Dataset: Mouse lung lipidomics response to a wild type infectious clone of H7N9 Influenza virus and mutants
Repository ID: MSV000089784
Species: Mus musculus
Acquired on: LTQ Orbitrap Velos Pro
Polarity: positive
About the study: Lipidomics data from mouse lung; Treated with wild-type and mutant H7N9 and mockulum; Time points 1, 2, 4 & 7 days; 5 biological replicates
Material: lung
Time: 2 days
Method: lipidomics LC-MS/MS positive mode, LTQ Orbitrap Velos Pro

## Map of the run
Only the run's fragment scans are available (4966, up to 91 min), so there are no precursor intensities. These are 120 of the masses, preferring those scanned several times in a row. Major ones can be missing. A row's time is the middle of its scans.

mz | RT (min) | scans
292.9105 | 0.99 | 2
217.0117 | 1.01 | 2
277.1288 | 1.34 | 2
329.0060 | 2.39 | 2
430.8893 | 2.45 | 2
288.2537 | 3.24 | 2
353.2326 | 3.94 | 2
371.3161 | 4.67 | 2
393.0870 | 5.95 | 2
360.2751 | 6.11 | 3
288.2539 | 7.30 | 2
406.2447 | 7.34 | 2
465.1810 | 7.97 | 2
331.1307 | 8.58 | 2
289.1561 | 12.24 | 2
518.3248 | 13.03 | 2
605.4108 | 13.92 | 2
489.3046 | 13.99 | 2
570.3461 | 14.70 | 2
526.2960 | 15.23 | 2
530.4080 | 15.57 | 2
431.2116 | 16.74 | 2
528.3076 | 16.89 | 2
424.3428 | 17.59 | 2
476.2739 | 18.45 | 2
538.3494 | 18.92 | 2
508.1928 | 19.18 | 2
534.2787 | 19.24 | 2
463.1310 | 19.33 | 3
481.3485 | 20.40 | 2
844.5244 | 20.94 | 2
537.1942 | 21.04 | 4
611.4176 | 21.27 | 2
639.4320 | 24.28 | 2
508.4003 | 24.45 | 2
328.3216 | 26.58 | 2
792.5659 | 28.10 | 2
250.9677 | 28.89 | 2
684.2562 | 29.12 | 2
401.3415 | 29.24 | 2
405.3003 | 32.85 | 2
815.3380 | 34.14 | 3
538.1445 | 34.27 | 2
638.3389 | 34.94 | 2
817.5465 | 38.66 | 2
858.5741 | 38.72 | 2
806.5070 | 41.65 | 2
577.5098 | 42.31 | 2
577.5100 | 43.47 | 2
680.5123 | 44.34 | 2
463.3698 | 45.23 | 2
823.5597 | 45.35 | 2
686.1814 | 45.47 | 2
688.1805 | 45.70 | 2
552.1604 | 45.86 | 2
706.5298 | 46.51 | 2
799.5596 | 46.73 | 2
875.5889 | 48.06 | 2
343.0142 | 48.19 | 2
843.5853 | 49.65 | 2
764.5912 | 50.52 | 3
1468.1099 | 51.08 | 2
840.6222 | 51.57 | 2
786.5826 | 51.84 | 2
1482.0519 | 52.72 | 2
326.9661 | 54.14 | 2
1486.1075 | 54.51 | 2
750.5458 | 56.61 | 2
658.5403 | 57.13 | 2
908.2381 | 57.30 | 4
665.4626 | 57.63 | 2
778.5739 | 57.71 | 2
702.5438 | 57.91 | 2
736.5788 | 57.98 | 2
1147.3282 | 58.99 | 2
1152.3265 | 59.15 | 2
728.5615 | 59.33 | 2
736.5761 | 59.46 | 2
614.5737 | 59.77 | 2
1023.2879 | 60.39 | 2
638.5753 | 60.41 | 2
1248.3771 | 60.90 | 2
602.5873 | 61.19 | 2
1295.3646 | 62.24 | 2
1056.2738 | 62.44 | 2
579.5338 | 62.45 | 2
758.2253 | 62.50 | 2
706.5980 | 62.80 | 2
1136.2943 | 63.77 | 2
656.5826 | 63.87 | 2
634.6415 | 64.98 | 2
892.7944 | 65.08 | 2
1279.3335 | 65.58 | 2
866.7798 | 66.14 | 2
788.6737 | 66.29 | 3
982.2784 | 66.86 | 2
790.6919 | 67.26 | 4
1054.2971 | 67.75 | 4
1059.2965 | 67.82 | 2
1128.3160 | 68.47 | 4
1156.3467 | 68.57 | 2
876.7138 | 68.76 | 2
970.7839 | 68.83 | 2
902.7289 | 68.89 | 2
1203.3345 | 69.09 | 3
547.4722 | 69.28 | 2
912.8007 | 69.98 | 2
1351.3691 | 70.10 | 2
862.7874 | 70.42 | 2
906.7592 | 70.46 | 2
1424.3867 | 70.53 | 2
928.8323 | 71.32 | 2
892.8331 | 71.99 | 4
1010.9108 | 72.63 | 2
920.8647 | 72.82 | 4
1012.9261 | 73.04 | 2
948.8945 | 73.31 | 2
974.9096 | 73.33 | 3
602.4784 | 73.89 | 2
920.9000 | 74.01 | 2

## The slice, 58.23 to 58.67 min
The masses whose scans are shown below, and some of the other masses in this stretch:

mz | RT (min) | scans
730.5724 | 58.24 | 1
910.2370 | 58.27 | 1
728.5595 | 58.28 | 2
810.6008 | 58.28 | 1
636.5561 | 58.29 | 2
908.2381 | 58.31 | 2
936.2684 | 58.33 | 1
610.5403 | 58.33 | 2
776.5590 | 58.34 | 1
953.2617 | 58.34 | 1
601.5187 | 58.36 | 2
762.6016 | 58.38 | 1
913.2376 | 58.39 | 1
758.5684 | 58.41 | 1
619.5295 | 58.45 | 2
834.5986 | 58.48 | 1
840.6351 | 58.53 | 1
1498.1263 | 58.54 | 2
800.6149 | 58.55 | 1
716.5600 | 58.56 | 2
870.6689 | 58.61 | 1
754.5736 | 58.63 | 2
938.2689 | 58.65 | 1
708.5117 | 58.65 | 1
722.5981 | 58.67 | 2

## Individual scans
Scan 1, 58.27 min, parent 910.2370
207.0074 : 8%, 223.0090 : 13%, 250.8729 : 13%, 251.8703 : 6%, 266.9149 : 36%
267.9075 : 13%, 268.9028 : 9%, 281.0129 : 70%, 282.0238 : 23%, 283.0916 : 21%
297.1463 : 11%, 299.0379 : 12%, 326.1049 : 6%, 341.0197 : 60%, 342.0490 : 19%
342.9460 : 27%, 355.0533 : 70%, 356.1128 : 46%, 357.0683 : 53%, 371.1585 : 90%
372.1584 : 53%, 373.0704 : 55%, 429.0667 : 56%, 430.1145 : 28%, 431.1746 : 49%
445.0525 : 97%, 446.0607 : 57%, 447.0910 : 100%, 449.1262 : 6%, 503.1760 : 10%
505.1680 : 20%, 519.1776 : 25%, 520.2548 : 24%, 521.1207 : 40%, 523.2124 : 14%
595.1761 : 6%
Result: Likely siloxane background ion. A better scan would help confirm this. (p = 0.93)

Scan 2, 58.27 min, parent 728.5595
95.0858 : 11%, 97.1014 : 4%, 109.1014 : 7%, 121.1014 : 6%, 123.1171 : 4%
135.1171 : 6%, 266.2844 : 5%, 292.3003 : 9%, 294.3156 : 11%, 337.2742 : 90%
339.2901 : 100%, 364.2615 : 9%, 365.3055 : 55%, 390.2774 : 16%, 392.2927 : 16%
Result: Likely formula C41H78NO7P ([M+H]+, ion C41H79NO7P+). (p = 1.00). Class: Glycerophospholipids.
Peak formulas, by exact mass:
m/z 95.0858 C7H11+
m/z 97.1014 C7H13+
m/z 109.1014 C8H13+
m/z 121.1014 C9H13+
m/z 123.1171 C9H15+
m/z 135.1171 C10H15+
m/z 266.2844 C18H36N+
m/z 292.3003 C20H38N+
m/z 294.3156 C20H40N+
m/z 337.2742 C21H37O3+
m/z 339.2901 C21H39O3+
m/z 364.2615 C18H39NO4P+
m/z 365.3055 C23H41O3+
m/z 390.2774 C20H41NO4P+
m/z 392.2927 C20H43NO4P+

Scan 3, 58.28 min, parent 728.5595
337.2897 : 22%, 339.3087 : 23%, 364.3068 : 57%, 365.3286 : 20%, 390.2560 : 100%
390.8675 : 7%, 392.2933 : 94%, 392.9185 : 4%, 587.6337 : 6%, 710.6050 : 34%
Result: Tentative composition C41H79NO7P+. (p = 0.76). Class: Glycerophospholipids.
Peak formulas, by exact mass:
m/z 337.2897 C25H37+
m/z 392.2933 C20H43NO4P+

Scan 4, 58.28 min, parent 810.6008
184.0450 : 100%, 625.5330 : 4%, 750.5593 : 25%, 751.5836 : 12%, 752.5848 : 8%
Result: Tentative composition C46H85NO8P+. A better scan would help confirm this.

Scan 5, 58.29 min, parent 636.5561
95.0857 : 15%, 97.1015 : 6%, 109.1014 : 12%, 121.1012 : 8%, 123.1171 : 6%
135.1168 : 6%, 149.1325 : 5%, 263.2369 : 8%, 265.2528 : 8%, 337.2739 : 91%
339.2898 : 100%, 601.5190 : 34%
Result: diacylglycerol; DG 18:1_18:2; C39H70O5; [M+NH4]+.
Peak formulas, by exact mass:
m/z 95.0857 C7H11+
m/z 97.1015 C7H13+
m/z 109.1014 C8H13+
m/z 121.1012 C9H13+
m/z 123.1171 C9H15+
m/z 135.1168 C10H15+
m/z 149.1325 C11H17+
m/z 263.2369 C18H31O+
m/z 265.2528 C18H33O+
m/z 337.2739 C21H37O3+
m/z 339.2898 C21H39O3+
m/z 601.5190 C39H69O4+

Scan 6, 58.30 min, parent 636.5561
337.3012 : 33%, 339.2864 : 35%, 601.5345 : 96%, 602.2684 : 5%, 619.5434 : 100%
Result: Ion formula C39H74NO5+; adduct and structure open. A better scan would help confirm this. Some main peaks are unassigned, so the spectrum may be mixed.

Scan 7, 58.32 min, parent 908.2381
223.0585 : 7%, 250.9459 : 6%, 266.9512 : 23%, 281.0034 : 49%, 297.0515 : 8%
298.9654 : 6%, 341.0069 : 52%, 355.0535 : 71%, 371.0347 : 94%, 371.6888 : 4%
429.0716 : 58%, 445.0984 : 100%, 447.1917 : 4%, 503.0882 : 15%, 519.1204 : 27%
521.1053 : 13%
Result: Likely siloxane background ion. A better scan would help confirm this. (p = 0.93)

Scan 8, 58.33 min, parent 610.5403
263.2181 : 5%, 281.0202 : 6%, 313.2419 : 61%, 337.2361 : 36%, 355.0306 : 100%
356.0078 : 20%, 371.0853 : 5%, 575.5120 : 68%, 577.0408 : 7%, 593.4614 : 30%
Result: Tentative composition C37H72NO5+. Some main peaks are unassigned, so the spectrum may be mixed.

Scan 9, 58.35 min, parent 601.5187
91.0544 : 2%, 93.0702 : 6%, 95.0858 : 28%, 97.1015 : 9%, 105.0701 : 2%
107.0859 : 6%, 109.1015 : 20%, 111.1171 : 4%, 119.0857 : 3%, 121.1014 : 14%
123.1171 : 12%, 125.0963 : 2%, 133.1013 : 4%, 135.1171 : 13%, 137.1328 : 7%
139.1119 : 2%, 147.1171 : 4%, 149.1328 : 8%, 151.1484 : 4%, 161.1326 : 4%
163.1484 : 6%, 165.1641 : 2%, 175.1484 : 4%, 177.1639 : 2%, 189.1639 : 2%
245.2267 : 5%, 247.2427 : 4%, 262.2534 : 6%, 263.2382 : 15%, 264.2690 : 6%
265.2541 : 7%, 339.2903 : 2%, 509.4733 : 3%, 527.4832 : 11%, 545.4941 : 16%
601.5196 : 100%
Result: Tentative composition C39H69O4+. (p = 0.85).
Peak formulas, by exact mass:
m/z 91.0544 C7H7+
m/z 93.0702 C7H9+
m/z 95.0858 C7H11+
m/z 97.1015 C7H13+
m/z 105.0701 C8H9+
m/z 107.0859 C8H11+
m/z 109.1015 C8H13+
m/z 111.1171 C8H15+
m/z 119.0857 C9H11+
m/z 121.1014 C9H13+
m/z 123.1171 C9H15+
m/z 125.0963 C8H13O+
m/z 133.1013 C10H13+
m/z 135.1171 C10H15+
m/z 137.1328 C10H17+
m/z 139.1119 C9H15O+
m/z 147.1171 C11H15+
m/z 149.1328 C11H17+
m/z 151.1484 C11H19+
m/z 161.1326 C12H17+
m/z 163.1484 C12H19+
m/z 165.1641 C12H21+
m/z 175.1484 C13H19+
m/z 177.1639 C13H21+
m/z 189.1639 C14H21+
m/z 245.2267 C18H29+
m/z 247.2427 C18H31+
m/z 263.2382 C18H31O+
m/z 265.2541 C18H33O+
m/z 339.2903 C21H39O3+
m/z 509.4733 C36H61O+
m/z 527.4832 C36H63O2+
m/z 545.4941 C36H65O3+
m/z 601.5196 C39H69O4+ (precursor)

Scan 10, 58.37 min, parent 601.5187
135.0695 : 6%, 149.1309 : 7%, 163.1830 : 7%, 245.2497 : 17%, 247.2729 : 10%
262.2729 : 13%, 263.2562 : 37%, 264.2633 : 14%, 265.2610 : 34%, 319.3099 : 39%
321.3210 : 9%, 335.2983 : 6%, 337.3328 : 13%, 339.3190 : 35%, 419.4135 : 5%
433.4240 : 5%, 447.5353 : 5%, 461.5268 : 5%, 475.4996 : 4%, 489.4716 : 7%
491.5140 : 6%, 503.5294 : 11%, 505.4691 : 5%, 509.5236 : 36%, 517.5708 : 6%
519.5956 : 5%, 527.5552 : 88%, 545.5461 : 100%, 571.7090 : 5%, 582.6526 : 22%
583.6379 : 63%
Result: Tentative composition C39H69O4+. A better scan would help confirm this. Some main peaks are unassigned, so the spectrum may be mixed.

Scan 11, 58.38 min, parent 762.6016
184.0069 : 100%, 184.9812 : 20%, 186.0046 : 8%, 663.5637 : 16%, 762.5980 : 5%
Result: Tentative composition C42H85NO8P+. (p = 0.61)

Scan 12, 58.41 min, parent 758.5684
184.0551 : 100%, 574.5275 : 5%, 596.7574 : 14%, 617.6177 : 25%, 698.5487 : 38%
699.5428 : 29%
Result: Tentative composition C40H82NNaO8P+. This ion alone may not settle the call.

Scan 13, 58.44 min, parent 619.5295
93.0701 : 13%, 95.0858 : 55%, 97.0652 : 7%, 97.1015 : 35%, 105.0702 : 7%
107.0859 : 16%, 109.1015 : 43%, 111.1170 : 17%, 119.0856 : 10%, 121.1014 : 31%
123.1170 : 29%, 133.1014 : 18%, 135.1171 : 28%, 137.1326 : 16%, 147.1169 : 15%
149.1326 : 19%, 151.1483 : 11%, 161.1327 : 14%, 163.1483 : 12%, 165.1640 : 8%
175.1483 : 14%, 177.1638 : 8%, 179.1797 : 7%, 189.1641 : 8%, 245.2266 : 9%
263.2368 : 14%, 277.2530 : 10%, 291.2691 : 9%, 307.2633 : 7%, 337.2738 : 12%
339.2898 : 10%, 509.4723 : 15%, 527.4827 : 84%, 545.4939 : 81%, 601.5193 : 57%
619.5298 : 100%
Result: Likely formula C39H70O5 ([M+H]+, ion C39H71O5+). (p = 0.85).
Peak formulas, by exact mass:
m/z 93.0701 C7H9+
m/z 95.0858 C7H11+
m/z 97.0652 C6H9O+
m/z 97.1015 C7H13+
m/z 105.0702 C8H9+
m/z 107.0859 C8H11+
m/z 109.1015 C8H13+
m/z 111.1170 C8H15+
m/z 119.0856 C9H11+
m/z 121.1014 C9H13+
m/z 123.1170 C9H15+
m/z 133.1014 C10H13+
m/z 135.1171 C10H15+
m/z 137.1326 C10H17+
m/z 147.1169 C11H15+
m/z 149.1326 C11H17+
m/z 151.1483 C11H19+
m/z 161.1327 C12H17+
m/z 163.1483 C12H19+
m/z 165.1640 C12H21+
m/z 175.1483 C13H19+
m/z 177.1638 C13H21+
m/z 179.1797 C13H23+
m/z 189.1641 C14H21+
m/z 245.2266 C18H29+
m/z 263.2368 C18H31O+
m/z 277.2530 C19H33O+
m/z 291.2691 C20H35O+
m/z 307.2633 C20H35O2+
m/z 337.2738 C21H37O3+
m/z 339.2898 C21H39O3+
m/z 509.4723 C36H61O+
m/z 527.4827 C36H63O2+
m/z 545.4939 C36H65O3+
m/z 601.5193 C39H69O4+
m/z 619.5298 C39H71O5+ (precursor)

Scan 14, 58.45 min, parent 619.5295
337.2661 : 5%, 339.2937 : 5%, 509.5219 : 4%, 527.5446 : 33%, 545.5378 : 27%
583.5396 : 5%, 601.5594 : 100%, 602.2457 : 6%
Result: Ion formula C39H71O5+; adduct and structure open. A better scan would help confirm this. Some main peaks are unassigned, so the spectrum may be mixed.

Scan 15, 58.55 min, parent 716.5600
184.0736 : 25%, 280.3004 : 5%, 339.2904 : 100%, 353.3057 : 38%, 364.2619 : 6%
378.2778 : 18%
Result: Likely formula C40H78NO7P ([M+H]+, ion C40H79NO7P+). (p = 0.99).
Peak formulas, by exact mass:
m/z 184.0736 C5H15NO4P+
m/z 280.3004 C19H38N+
m/z 339.2904 C21H39O3+
m/z 353.3057 C22H41O3+
m/z 364.2619 C18H39NO4P+
m/z 378.2778 C19H41NO4P+

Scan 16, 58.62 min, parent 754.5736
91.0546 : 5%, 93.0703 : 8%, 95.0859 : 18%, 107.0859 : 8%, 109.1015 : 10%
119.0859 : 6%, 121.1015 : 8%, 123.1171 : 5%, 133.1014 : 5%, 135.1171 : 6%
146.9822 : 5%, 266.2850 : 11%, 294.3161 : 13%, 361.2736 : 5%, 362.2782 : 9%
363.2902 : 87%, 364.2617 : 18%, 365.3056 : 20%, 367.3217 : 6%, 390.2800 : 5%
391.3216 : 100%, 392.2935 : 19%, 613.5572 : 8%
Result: Lipid PE O-38:4 (C43H80NO7P, [M+H]+); chains and positions are not fixed. (p = 0.97).
Peak formulas, by exact mass:
m/z 91.0546 C7H7+
m/z 93.0703 C7H9+
m/z 95.0859 C7H11+
m/z 107.0859 C8H11+
m/z 109.1015 C8H13+
m/z 119.0859 C9H11+
m/z 121.1015 C9H13+
m/z 123.1171 C9H15+
m/z 133.1014 C10H13+
m/z 135.1171 C10H15+
m/z 266.2850 C18H36N+
m/z 294.3161 C20H40N+
m/z 361.2736 C23H37O3+
m/z 363.2902 C23H39O3+
m/z 364.2617 C18H39NO4P+
m/z 365.3056 C23H41O3+
m/z 367.3217 C23H43O3+
m/z 390.2800 C27H36NO+
m/z 391.3216 C25H43O3+
m/z 392.2935 C20H43NO4P+
m/z 613.5572 C41H73O3+

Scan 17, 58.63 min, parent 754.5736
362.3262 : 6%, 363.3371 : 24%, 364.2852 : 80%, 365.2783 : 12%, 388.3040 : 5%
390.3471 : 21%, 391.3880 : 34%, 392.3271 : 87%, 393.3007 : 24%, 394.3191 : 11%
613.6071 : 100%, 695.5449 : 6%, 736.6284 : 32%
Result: Ion formula C43H81NO7P+; adduct and structure open. A better scan would help confirm this.

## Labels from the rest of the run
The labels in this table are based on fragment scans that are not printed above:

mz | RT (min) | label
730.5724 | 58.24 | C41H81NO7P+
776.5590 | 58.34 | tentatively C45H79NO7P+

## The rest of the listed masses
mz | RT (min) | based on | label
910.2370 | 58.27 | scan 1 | probably a siloxane background ion
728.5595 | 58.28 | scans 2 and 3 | probably C41H78NO7P [M+H]+
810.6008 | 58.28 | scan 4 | tentatively C46H85NO8P+
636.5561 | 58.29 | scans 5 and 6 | DG 18:1_18:2, C39H70O5 [M+NH4]+
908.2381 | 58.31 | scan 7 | probably a siloxane background ion
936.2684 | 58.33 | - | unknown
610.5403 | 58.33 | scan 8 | tentatively C37H72NO5+ (the spectrum may be mixed)
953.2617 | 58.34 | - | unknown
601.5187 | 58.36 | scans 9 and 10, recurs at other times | tentatively C39H69O4+ (perhaps background, or a peak's tail)
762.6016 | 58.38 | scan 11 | tentatively C42H85NO8P+
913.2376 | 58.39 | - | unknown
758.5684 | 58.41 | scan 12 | tentatively C40H82NNaO8P+
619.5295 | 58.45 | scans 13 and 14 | probably C39H70O5 [M+H]+
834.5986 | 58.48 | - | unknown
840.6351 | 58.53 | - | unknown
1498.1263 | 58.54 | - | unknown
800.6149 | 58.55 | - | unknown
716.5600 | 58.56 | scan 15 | probably C40H78NO7P [M+H]+
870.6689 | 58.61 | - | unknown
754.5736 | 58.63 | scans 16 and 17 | PE O-38:4, C43H80NO7P [M+H]+
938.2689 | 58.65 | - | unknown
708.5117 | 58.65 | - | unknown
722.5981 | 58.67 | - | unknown